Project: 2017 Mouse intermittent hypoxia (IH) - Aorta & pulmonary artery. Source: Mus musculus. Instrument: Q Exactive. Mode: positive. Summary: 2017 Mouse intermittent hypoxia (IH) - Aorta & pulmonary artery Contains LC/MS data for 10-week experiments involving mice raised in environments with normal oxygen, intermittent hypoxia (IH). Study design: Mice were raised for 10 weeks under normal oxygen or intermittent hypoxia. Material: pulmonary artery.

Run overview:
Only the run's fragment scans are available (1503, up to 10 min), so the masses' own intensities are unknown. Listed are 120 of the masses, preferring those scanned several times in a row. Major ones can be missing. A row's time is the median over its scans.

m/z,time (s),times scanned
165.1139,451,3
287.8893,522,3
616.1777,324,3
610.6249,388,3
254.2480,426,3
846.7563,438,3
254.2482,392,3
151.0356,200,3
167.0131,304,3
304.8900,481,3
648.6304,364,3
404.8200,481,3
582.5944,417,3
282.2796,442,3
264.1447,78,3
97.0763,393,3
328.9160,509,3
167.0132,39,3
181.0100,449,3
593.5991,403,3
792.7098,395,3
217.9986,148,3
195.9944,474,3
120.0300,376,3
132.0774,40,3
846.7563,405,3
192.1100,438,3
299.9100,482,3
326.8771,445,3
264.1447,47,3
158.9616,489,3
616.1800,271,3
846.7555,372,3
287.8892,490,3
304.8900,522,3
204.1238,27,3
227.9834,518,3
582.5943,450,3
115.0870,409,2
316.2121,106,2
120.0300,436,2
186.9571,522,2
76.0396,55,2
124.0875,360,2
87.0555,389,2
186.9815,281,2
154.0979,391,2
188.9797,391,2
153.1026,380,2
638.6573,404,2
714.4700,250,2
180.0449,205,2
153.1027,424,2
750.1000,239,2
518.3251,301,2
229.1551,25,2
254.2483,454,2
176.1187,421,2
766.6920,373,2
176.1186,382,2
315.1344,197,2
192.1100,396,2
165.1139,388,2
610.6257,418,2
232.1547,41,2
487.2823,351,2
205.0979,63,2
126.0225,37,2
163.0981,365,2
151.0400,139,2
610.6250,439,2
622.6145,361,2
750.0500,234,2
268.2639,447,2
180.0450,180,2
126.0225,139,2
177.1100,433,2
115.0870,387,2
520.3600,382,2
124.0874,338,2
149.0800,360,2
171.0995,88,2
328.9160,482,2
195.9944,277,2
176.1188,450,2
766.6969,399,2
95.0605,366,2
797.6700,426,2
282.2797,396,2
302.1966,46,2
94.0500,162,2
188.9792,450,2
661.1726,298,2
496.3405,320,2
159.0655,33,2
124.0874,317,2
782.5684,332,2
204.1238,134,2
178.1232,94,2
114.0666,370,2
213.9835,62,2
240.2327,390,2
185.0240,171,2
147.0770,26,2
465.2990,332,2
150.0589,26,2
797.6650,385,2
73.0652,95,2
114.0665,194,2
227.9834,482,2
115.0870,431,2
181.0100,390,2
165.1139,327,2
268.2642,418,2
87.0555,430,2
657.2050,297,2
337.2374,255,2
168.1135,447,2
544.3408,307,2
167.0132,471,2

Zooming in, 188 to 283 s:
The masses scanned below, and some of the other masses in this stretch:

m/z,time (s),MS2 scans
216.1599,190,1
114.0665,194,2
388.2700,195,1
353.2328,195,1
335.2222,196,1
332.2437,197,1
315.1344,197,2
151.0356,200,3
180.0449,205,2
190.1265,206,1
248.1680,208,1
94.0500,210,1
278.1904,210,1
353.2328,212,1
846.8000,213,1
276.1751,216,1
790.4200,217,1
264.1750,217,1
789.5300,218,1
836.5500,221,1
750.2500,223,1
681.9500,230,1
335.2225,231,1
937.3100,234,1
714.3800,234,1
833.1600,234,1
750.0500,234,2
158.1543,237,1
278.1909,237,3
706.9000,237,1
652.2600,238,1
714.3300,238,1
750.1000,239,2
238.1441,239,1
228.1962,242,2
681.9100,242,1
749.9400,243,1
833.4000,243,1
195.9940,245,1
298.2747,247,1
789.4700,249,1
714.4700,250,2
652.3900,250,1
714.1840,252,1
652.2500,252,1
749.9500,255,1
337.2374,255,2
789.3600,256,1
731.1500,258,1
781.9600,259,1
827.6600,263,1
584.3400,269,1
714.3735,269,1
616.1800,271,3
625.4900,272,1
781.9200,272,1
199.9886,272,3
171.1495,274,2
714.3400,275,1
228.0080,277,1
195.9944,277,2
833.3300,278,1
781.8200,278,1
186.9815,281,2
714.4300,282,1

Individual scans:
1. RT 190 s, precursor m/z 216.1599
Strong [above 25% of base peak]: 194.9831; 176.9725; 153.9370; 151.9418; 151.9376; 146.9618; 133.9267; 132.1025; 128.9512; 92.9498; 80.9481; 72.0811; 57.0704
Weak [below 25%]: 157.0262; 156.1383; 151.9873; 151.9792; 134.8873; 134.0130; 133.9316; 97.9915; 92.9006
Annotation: C11H22NO3+; most likely C11H21NO3 as [M+H]+. No structure assigned. Some main peaks are unassigned, so the spectrum may be mixed.

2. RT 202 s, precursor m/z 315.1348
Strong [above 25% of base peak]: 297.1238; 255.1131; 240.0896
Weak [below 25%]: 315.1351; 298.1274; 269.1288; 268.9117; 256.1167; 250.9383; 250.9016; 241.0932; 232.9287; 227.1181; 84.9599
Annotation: C17H19N2O4+; most likely C17H18N2O4 as [M+H]+. No structure assigned. Estimated probability 0.94.
Annotated peaks:
  m/z 227.1181 C14H15N2O+ (C3H4O3 lost)
  m/z 240.0896 C14H12N2O2+•
  m/z 255.1131 C15H15N2O2+ (C2H4O2 lost)
  m/z 269.1288 C16H17N2O2+ (CH2O2 lost)
  m/z 297.1238 C17H17N2O3+ (H2O lost)
  m/z 315.1351 C17H19N2O4+ precursor

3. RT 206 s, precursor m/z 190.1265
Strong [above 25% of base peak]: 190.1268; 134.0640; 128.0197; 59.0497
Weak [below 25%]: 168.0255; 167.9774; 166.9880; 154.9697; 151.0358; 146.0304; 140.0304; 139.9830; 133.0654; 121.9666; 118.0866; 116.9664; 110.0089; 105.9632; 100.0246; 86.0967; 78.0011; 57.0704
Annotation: Ion formula probably C9H20NOS+.

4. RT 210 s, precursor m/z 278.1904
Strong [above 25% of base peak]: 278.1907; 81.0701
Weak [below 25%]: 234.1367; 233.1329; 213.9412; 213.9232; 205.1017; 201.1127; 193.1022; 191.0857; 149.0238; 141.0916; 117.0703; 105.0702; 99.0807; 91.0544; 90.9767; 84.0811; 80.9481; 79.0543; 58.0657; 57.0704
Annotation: The ion is C20H24N+. Estimated probability 1.00.
Annotated peaks:
  m/z 57.0704 C4H9+
  m/z 58.0657 C3H8N+
  m/z 79.0543 C6H7+ (C14H17N lost)
  m/z 81.0701 C6H9+ (C14H15N lost)
  m/z 84.0811 C5H10N+ (C15H14 lost)
  m/z 91.0544 C7H7+ (C13H17N lost)
  m/z 105.0702 C8H9+ (C12H15N lost)
  m/z 117.0703 C9H9+ (C11H15N lost)
  m/z 191.0857 C15H11+ (C5H13N lost)
  m/z 193.1022 C15H13+ (C5H11N lost)
  m/z 205.1017 C16H13+ (C4H11N lost)
  m/z 233.1329 C18H17+ (C2H7N lost)
  m/z 278.1907 C20H24N+ precursor

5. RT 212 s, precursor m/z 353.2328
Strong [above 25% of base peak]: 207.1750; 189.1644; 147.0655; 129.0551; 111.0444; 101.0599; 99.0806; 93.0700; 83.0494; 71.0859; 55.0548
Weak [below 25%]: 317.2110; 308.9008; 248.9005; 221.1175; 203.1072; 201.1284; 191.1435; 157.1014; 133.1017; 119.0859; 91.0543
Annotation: The ion is C20H33O5+. Estimated probability 0.99.
Candidates for C20H34O6 [M+H-H2O]+, with the chance of each:
  22% 6,15-diketo-13,14-dihydroprostaglandinf1alpha, CCCCCC(=O)CCC1C(O)CC(O)C1CC(=O)CCCCC(=O)O
  78% something else
Annotated peaks:
  m/z 55.0548 C4H7+
  m/z 71.0859 C5H11+
  m/z 83.0494 C5H7O+
  m/z 91.0543 C7H7+
  m/z 93.0700 C7H9+
  m/z 99.0806 C6H11O+
  m/z 101.0599 C5H9O2+
  m/z 111.0444 C6H7O2+
  m/z 119.0859 C9H11+
  m/z 129.0551 C6H9O3+
  m/z 133.1017 C10H13+
  m/z 147.0655 C6H11O4+
  m/z 157.1014 C12H13+
  m/z 189.1644 C14H21+ (C6H12O5 lost)
  m/z 191.1435 C13H19O+ (C7H14O4 lost)
  m/z 207.1750 C14H23O+ (C6H10O4 lost)
  m/z 221.1175 C13H17O3+ (C7H16O2 lost)
  m/z 317.2110 C20H29O3+ (2 H2O lost)

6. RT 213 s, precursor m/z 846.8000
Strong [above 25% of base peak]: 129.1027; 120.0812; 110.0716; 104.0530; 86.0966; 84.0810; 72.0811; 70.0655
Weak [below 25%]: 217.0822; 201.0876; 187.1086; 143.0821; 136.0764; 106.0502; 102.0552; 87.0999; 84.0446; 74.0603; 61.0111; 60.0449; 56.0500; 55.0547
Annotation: Low-mass fragments fit 143.0821 C6H11N2O2+, 136.0764 C8H10NO+, 129.1027 C6H13N2O+, 120.0812 C8H10N+, 110.0716 C5H8N3+, 106.0502 C3H8NO3+, 102.0552 C4H8NO2+, 86.0966 C5H12N+, 84.0810 C5H10N+, 84.0446 C4H6NO+, 74.0603 C3H8NO+, 72.0811 C4H10N+, 70.0655 C4H8N+, 60.0449 C2H6NO+, 56.0500 C3H6N+, 55.0547 C4H7+. No formula scored well. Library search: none.

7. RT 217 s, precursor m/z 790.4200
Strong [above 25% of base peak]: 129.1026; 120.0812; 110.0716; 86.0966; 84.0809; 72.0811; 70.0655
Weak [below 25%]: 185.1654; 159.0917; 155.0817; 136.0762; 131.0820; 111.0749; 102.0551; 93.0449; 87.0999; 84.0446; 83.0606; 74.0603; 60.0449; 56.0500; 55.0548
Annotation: Low-mass fragments fit 136.0762 C8H10NO+, 129.1026 C6H13N2O+, 120.0812 C8H10N+, 110.0716 C5H8N3+, 102.0551 C4H8NO2+, 93.0449 C5H5N2+, 86.0966 C5H12N+, 84.0809 C5H10N+, 84.0446 C4H6NO+, 83.0606 C4H7N2+, 74.0603 C3H8NO+, 72.0811 C4H10N+, 70.0655 C4H8N+, 60.0449 C2H6NO+, 56.0500 C3H6N+, 55.0548 C4H7+. No formula scored well. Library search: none.

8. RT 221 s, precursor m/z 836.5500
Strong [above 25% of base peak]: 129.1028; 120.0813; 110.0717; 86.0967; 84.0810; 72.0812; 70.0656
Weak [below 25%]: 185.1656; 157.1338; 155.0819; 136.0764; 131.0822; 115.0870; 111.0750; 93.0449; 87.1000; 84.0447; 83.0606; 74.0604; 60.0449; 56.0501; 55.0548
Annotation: Low-mass fragments fit 155.0819 C7H11N2O2+, 136.0764 C8H10NO+, 129.1028 C6H13N2O+, 120.0813 C8H10N+, 115.0870 C5H11N2O+, 93.0449 C5H5N2+, 86.0967 C5H12N+, 84.0810 C5H10N+, 84.0447 C4H6NO+, 83.0606 C4H7N2+, 74.0604 C3H8NO+, 72.0812 C4H10N+, 70.0656 C4H8N+, 60.0449 C2H6NO+, 55.0548 C4H7+. No formula scored well. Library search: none.

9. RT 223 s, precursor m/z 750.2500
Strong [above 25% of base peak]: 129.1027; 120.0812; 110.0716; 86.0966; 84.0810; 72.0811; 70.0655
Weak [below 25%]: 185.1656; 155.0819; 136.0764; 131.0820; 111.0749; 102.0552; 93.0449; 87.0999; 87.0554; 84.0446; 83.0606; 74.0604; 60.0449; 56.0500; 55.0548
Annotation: Low-mass fragments fit 155.0819 C7H11N2O2+, 136.0764 C8H10NO+, 131.0820 C5H11N2O2+, 129.1027 C6H13N2O+, 120.0812 C8H10N+, 110.0716 C5H8N3+, 86.0966 C5H12N+, 84.0810 C5H10N+, 84.0446 C4H6NO+, 74.0604 C3H8NO+, 72.0811 C4H10N+, 70.0655 C4H8N+, 60.0449 C2H6NO+, 55.0548 C4H7+. No formula scored well. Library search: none.

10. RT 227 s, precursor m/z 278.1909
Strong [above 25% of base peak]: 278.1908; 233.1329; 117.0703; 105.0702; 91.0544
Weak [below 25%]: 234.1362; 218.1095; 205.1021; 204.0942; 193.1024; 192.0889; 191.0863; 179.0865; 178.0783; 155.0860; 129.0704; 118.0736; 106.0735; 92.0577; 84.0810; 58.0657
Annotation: Putatively Amitriptyline (C20H23N, [M+H]+): CN(C)CCC=C1c2ccccc2CCc2ccccc21. Class: Benzenoids > Dibenzocycloheptenes.
Annotated peaks:
  m/z 58.0657 C3H8N+ dimethyliminium
  m/z 84.0810 C5H10N+ (C15H14 lost)
  m/z 91.0544 C7H7+ benzyl/tropylium
  m/z 105.0702 C8H9+ (C12H15N lost)
  m/z 117.0703 C9H9+ (C11H15N lost)
  m/z 129.0704 C10H9+ (C10H15N lost)
  m/z 155.0860 C12H11+ (C8H13N lost)
  m/z 179.0865 C14H11+ (C6H13N lost)
  m/z 191.0863 C15H11+ (C5H13N lost)
  m/z 193.1024 C15H13+ (C5H11N lost)
  m/z 205.1021 C16H13+ (*C=C1c2ccccc2CCc2ccccc21)
  m/z 218.1095 C17H14+•
  m/z 233.1329 C18H17+ (C2H7N lost)
  m/z 278.1908 C20H24N+ precursor

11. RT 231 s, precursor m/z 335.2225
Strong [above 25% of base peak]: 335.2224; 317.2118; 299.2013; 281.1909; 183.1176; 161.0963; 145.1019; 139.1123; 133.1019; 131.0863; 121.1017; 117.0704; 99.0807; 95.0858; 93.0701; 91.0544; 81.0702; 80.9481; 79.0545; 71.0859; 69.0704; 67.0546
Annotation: The ion is C20H31O4+. This scan alone may not settle the call. Estimated probability 0.98.
Annotated peaks:
  m/z 67.0546 C5H7+
  m/z 69.0704 C5H9+
  m/z 71.0859 C5H11+
  m/z 79.0545 C6H7+
  m/z 81.0702 C6H9+
  m/z 91.0544 C7H7+
  m/z 93.0701 C7H9+
  m/z 95.0858 C7H11+
  m/z 99.0807 C6H11O+
  m/z 117.0704 C9H9+
  m/z 121.1017 C9H13+
  m/z 131.0863 C10H11+
  m/z 133.1019 C10H13+
  m/z 139.1123 C9H15O+ (C11H16O3 lost)
  m/z 145.1019 C11H13+ (C9H18O4 lost)
  m/z 161.0963 C11H13O+ (C9H18O3 lost)
  m/z 183.1176 C14H15+
  m/z 281.1909 C20H25O+ (3 H2O lost)
  m/z 299.2013 C20H27O2+ (2 H2O lost)
  m/z 317.2118 C20H29O3+ (H2O lost)
  m/z 335.2224 C20H31O4+ precursor

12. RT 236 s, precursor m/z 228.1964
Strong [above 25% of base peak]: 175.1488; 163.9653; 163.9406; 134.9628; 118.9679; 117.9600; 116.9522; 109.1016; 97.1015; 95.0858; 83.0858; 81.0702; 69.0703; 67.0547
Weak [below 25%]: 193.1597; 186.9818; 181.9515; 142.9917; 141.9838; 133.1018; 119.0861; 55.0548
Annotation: The ion is C13H26NO2+. Estimated probability 0.99.
Annotated peaks:
  m/z 55.0548 C4H7+ (C9H19NO2 lost)
  m/z 67.0547 C5H7+ (C8H19NO2 lost)
  m/z 69.0703 C5H9+ (C8H17NO2 lost)
  m/z 81.0702 C6H9+ (C7H17NO2 lost)
  m/z 83.0858 C6H11+ (C7H15NO2 lost)
  m/z 95.0858 C7H11+ (C6H15NO2 lost)
  m/z 97.1015 C7H13+ (C6H13NO2 lost)
  m/z 109.1016 C8H13+ (C5H13NO2 lost)
  m/z 119.0861 C9H11+
  m/z 133.1018 C10H13+
  m/z 175.1488 C13H19+ (2 H2O + NH3 lost)
  m/z 193.1597 C13H21O+ (H2O + NH3 lost)

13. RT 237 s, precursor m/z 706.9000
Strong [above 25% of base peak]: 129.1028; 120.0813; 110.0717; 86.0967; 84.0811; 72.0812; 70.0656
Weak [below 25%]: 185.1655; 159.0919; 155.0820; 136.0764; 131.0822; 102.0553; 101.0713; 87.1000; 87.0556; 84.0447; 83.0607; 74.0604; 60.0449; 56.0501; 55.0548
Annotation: Low-mass fragments fit 136.0764 C8H10NO+, 129.1028 C6H13N2O+, 120.0813 C8H10N+, 102.0553 C4H8NO2+, 87.0556 C3H7N2O+, 86.0967 C5H12N+, 84.0811 C5H10N+, 84.0447 C4H6NO+, 74.0604 C3H8NO+, 72.0812 C4H10N+, 70.0656 C4H8N+, 60.0449 C2H6NO+, 56.0501 C3H6N+, 55.0548 C4H7+. No formula scored well. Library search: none.

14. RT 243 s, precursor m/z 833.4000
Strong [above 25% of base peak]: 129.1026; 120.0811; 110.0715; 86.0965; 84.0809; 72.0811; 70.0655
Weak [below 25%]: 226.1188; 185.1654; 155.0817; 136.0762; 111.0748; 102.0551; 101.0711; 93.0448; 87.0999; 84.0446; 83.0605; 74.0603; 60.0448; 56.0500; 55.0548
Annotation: Low-mass fragments fit 136.0762 C8H10NO+, 129.1026 C6H13N2O+, 120.0811 C8H10N+, 110.0715 C5H8N3+, 102.0551 C4H8NO2+, 93.0448 C5H5N2+, 86.0965 C5H12N+, 84.0809 C5H10N+, 84.0446 C4H6NO+, 83.0605 C4H7N2+, 74.0603 C3H8NO+, 72.0811 C4H10N+, 70.0655 C4H8N+, 60.0448 C2H6NO+, 55.0548 C4H7+. No formula scored well. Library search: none.

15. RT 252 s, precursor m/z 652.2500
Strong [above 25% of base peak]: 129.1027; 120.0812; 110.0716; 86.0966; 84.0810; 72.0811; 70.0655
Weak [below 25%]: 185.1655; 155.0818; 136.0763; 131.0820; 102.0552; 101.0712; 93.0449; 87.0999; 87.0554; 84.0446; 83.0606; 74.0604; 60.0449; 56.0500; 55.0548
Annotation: Low-mass fragments fit 136.0763 C8H10NO+, 131.0820 C5H11N2O2+, 129.1027 C6H13N2O+, 120.0812 C8H10N+, 110.0716 C5H8N3+, 102.0552 C4H8NO2+, 87.0554 C3H7N2O+, 86.0966 C5H12N+, 84.0810 C5H10N+, 84.0446 C4H6NO+, 74.0604 C3H8NO+, 72.0811 C4H10N+, 70.0655 C4H8N+, 60.0449 C2H6NO+, 56.0500 C3H6N+, 55.0548 C4H7+. No formula scored well. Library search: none.

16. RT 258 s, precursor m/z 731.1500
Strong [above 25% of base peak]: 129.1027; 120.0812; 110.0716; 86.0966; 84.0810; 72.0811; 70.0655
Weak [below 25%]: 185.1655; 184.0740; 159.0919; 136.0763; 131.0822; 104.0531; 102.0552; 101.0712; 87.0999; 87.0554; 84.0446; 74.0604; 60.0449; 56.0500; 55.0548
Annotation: Low-mass fragments fit 159.0919 C10H11N2+, 136.0763 C8H10NO+, 129.1027 C6H13N2O+, 120.0812 C8H10N+, 110.0716 C5H8N3+, 102.0552 C4H8NO2+, 101.0712 C4H9N2O+, 87.0554 C3H7N2O+, 86.0966 C5H12N+, 84.0810 C5H10N+, 84.0446 C4H6NO+, 74.0604 C3H8NO+, 72.0811 C4H10N+, 70.0655 C4H8N+, 60.0449 C2H6NO+, 56.0500 C3H6N+, 55.0548 C4H7+. No formula scored well. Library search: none.

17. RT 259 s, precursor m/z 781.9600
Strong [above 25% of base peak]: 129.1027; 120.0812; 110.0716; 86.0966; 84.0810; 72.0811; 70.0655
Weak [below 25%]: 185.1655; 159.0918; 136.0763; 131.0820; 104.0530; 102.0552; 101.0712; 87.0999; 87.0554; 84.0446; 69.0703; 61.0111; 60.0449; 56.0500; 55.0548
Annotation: Low-mass fragments fit 159.0918 C10H11N2+, 136.0763 C8H10NO+, 131.0820 C5H11N2O2+, 129.1027 C6H13N2O+, 120.0812 C8H10N+, 110.0716 C5H8N3+, 102.0552 C4H8NO2+, 101.0712 C4H9N2O+, 87.0554 C3H7N2O+, 86.0966 C5H12N+, 84.0810 C5H10N+, 84.0446 C4H6NO+, 72.0811 C4H10N+, 70.0655 C4H8N+, 60.0449 C2H6NO+, 56.0500 C3H6N+, 55.0548 C4H7+. No formula scored well. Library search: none.

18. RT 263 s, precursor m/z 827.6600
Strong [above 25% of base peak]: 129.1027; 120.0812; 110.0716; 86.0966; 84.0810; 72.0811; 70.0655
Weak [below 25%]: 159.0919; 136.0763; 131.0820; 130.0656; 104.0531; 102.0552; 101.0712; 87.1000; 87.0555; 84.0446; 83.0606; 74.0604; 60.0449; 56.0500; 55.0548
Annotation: Low-mass fragments fit 159.0919 C10H11N2+, 136.0763 C8H10NO+, 131.0820 C5H11N2O2+, 129.1027 C6H13N2O+, 120.0812 C8H10N+, 110.0716 C5H8N3+, 102.0552 C4H8NO2+, 101.0712 C4H9N2O+, 87.0555 C3H7N2O+, 86.0966 C5H12N+, 84.0810 C5H10N+, 84.0446 C4H6NO+, 83.0606 C4H7N2+, 74.0604 C3H8NO+, 72.0811 C4H10N+, 70.0655 C4H8N+, 60.0449 C2H6NO+, 56.0500 C3H6N+, 55.0548 C4H7+. No formula scored well. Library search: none.

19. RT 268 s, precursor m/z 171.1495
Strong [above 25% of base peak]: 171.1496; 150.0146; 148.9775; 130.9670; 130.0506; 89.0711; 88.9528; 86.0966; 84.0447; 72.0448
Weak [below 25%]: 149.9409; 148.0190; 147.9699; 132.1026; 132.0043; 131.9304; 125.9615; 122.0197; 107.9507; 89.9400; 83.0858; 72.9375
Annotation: The ion is C9H19N2O+. Some main peaks are unassigned, so the spectrum may be mixed.

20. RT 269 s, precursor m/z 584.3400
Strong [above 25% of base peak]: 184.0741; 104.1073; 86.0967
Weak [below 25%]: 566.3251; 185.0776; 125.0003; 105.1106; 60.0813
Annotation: Tentatively the lipid LPC 22:6;O (C30H50NO8P, [M+H]+). Estimated probability 0.59.
Annotated peaks:
  m/z 60.0813 C3H10N+
  m/z 86.0967 C5H12N+
  m/z 104.1073 C5H14NO+
  m/z 125.0003 C2H6O4P+
  m/z 184.0741 C5H15NO4P+
  m/z 566.3251 C30H49NO7P+ (H2O lost)

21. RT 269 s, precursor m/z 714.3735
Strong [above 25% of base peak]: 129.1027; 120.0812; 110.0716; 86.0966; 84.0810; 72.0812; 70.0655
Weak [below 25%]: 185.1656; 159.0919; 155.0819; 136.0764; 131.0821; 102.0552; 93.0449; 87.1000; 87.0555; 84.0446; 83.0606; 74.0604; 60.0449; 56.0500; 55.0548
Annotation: Low-mass fragments fit 155.0819 C7H11N2O2+, 136.0764 C8H10NO+, 131.0821 C5H11N2O2+, 129.1027 C6H13N2O+, 120.0812 C8H10N+, 110.0716 C5H8N3+, 86.0966 C5H12N+, 84.0810 C5H10N+, 84.0446 C4H6NO+, 74.0604 C3H8NO+, 72.0812 C4H10N+, 70.0655 C4H8N+, 60.0449 C2H6NO+, 55.0548 C4H7+. No formula scored well. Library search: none.

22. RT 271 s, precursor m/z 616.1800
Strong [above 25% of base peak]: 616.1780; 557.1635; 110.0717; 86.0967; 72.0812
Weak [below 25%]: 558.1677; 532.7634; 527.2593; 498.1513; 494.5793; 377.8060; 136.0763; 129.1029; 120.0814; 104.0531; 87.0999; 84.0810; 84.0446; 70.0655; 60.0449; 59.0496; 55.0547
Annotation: Low-mass fragments fit 136.0763 C8H10NO+, 129.1029 C6H13N2O+, 120.0814 C8H10N+, 86.0967 C5H12N+, 84.0810 C5H10N+, 84.0446 C4H6NO+, 72.0812 C4H10N+, 70.0655 C4H8N+, 60.0449 C2H6NO+, 59.0496 C3H7O+, 55.0547 C4H7+. No formula scored well. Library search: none.

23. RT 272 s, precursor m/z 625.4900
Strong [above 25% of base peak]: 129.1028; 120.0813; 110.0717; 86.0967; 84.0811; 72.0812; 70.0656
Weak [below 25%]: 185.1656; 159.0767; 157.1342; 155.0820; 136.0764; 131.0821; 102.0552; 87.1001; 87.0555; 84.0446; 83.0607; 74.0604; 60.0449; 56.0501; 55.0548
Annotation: Low-mass fragments fit 136.0764 C8H10NO+, 131.0821 C5H11N2O2+, 129.1028 C6H13N2O+, 120.0813 C8H10N+, 102.0552 C4H8NO2+, 87.0555 C3H7N2O+, 86.0967 C5H12N+, 84.0811 C5H10N+, 84.0446 C4H6NO+, 74.0604 C3H8NO+, 72.0812 C4H10N+, 70.0656 C4H8N+, 60.0449 C2H6NO+, 56.0501 C3H6N+, 55.0548 C4H7+. No formula scored well. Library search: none.

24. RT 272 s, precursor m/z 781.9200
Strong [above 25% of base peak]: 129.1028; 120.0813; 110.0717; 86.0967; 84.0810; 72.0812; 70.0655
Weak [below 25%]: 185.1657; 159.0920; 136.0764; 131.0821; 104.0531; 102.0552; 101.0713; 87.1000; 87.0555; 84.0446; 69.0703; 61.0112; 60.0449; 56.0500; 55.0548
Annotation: Low-mass fragments fit 159.0920 C10H11N2+, 136.0764 C8H10NO+, 131.0821 C5H11N2O2+, 129.1028 C6H13N2O+, 120.0813 C8H10N+, 102.0552 C4H8NO2+, 101.0713 C4H9N2O+, 87.0555 C3H7N2O+, 86.0967 C5H12N+, 84.0810 C5H10N+, 84.0446 C4H6NO+, 72.0812 C4H10N+, 70.0655 C4H8N+, 69.0703 C5H9+, 60.0449 C2H6NO+, 56.0500 C3H6N+, 55.0548 C4H7+. No formula scored well. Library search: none.

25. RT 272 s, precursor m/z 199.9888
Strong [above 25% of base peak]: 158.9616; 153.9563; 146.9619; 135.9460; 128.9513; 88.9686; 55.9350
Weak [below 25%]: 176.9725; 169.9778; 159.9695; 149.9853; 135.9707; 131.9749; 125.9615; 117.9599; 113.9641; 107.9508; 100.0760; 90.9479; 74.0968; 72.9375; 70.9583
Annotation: Likely inorganic or metal-containing ion. Estimated probability 0.80.

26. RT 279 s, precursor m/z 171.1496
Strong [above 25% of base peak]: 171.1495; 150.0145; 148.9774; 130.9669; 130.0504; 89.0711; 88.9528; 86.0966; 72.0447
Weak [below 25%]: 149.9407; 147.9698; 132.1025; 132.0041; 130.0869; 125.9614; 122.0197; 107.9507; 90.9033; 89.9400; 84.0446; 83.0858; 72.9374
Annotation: The ion is C9H19N2O+. Some main peaks are unassigned, so the spectrum may be mixed.

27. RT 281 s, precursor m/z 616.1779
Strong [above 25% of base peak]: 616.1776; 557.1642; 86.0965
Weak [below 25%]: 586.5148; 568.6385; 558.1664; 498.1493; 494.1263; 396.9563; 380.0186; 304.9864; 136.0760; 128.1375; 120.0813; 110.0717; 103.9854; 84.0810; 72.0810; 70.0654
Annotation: Low-mass fragments fit 136.0760 C8H10NO+, 120.0813 C8H10N+, 86.0965 C5H12N+, 84.0810 C5H10N+, 72.0810 C4H10N+, 70.0654 C4H8N+. No formula scored well. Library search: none.

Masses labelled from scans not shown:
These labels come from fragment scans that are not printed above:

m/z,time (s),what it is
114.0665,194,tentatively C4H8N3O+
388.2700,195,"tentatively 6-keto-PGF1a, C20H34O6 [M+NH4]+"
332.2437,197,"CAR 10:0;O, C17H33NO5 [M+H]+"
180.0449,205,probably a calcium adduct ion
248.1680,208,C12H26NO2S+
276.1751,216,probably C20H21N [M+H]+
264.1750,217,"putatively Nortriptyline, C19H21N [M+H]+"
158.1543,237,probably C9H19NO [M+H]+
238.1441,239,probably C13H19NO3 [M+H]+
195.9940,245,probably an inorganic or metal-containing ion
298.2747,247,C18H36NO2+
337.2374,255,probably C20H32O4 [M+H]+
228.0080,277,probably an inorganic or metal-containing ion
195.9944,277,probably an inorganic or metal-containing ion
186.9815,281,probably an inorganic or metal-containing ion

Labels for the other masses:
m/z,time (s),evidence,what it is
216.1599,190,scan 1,probably C11H21NO3 [M+H]+ (the spectrum may be mixed)
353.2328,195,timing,probably [M+H-H2O]+ of the molecule that gives 388.2700 (tentatively 6-keto-PGF1a)
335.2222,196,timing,probably [M+H-2H2O]+ of the molecule that gives 388.2700 (tentatively 6-keto-PGF1a)
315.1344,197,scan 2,probably C17H18N2O4 [M+H]+
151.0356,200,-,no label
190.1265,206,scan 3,tentatively C9H20NOS+
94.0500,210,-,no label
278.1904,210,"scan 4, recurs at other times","C20H24N+ (perhaps background, or a peak's tail)"
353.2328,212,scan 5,C20H33O5+
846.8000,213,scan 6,no label
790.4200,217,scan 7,no label
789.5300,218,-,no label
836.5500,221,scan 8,no label
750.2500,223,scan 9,no label
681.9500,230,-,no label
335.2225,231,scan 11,probably C20H31O4+
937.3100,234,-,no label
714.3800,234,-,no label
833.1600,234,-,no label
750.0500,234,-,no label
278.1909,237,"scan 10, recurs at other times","putatively Amitriptyline, C20H23N [M+H]+ (perhaps background, or a peak's tail)"
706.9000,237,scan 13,no label
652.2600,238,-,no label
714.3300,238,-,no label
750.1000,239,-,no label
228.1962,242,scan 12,C13H26NO2+
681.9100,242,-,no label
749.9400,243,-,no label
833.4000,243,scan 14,no label
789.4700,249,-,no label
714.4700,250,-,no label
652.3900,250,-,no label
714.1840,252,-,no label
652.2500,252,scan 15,no label
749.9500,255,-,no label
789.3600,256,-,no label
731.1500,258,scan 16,no label
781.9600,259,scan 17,no label
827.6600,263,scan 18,no label
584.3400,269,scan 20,"tentatively LPC 22:6;O, C30H50NO8P [M+H]+"
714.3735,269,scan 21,no label
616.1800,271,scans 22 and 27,no label
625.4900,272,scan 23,no label
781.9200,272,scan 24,no label
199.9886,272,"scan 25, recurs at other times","probably an inorganic or metal-containing ion (perhaps background, or a peak's tail)"
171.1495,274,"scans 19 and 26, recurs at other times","probably C9H19N2O+ (the spectrum may be mixed) (perhaps background, or a peak's tail)"
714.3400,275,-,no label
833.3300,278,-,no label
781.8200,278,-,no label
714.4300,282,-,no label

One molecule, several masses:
- At 195 s, 3 masses probably come from one molecule, tentatively 6-keto-PGF1a (C20H34O6): 388.2700 [M+NH4]+, 353.2328 [M+H-H2O]+ and 335.2222 [M+H-2H2O]+.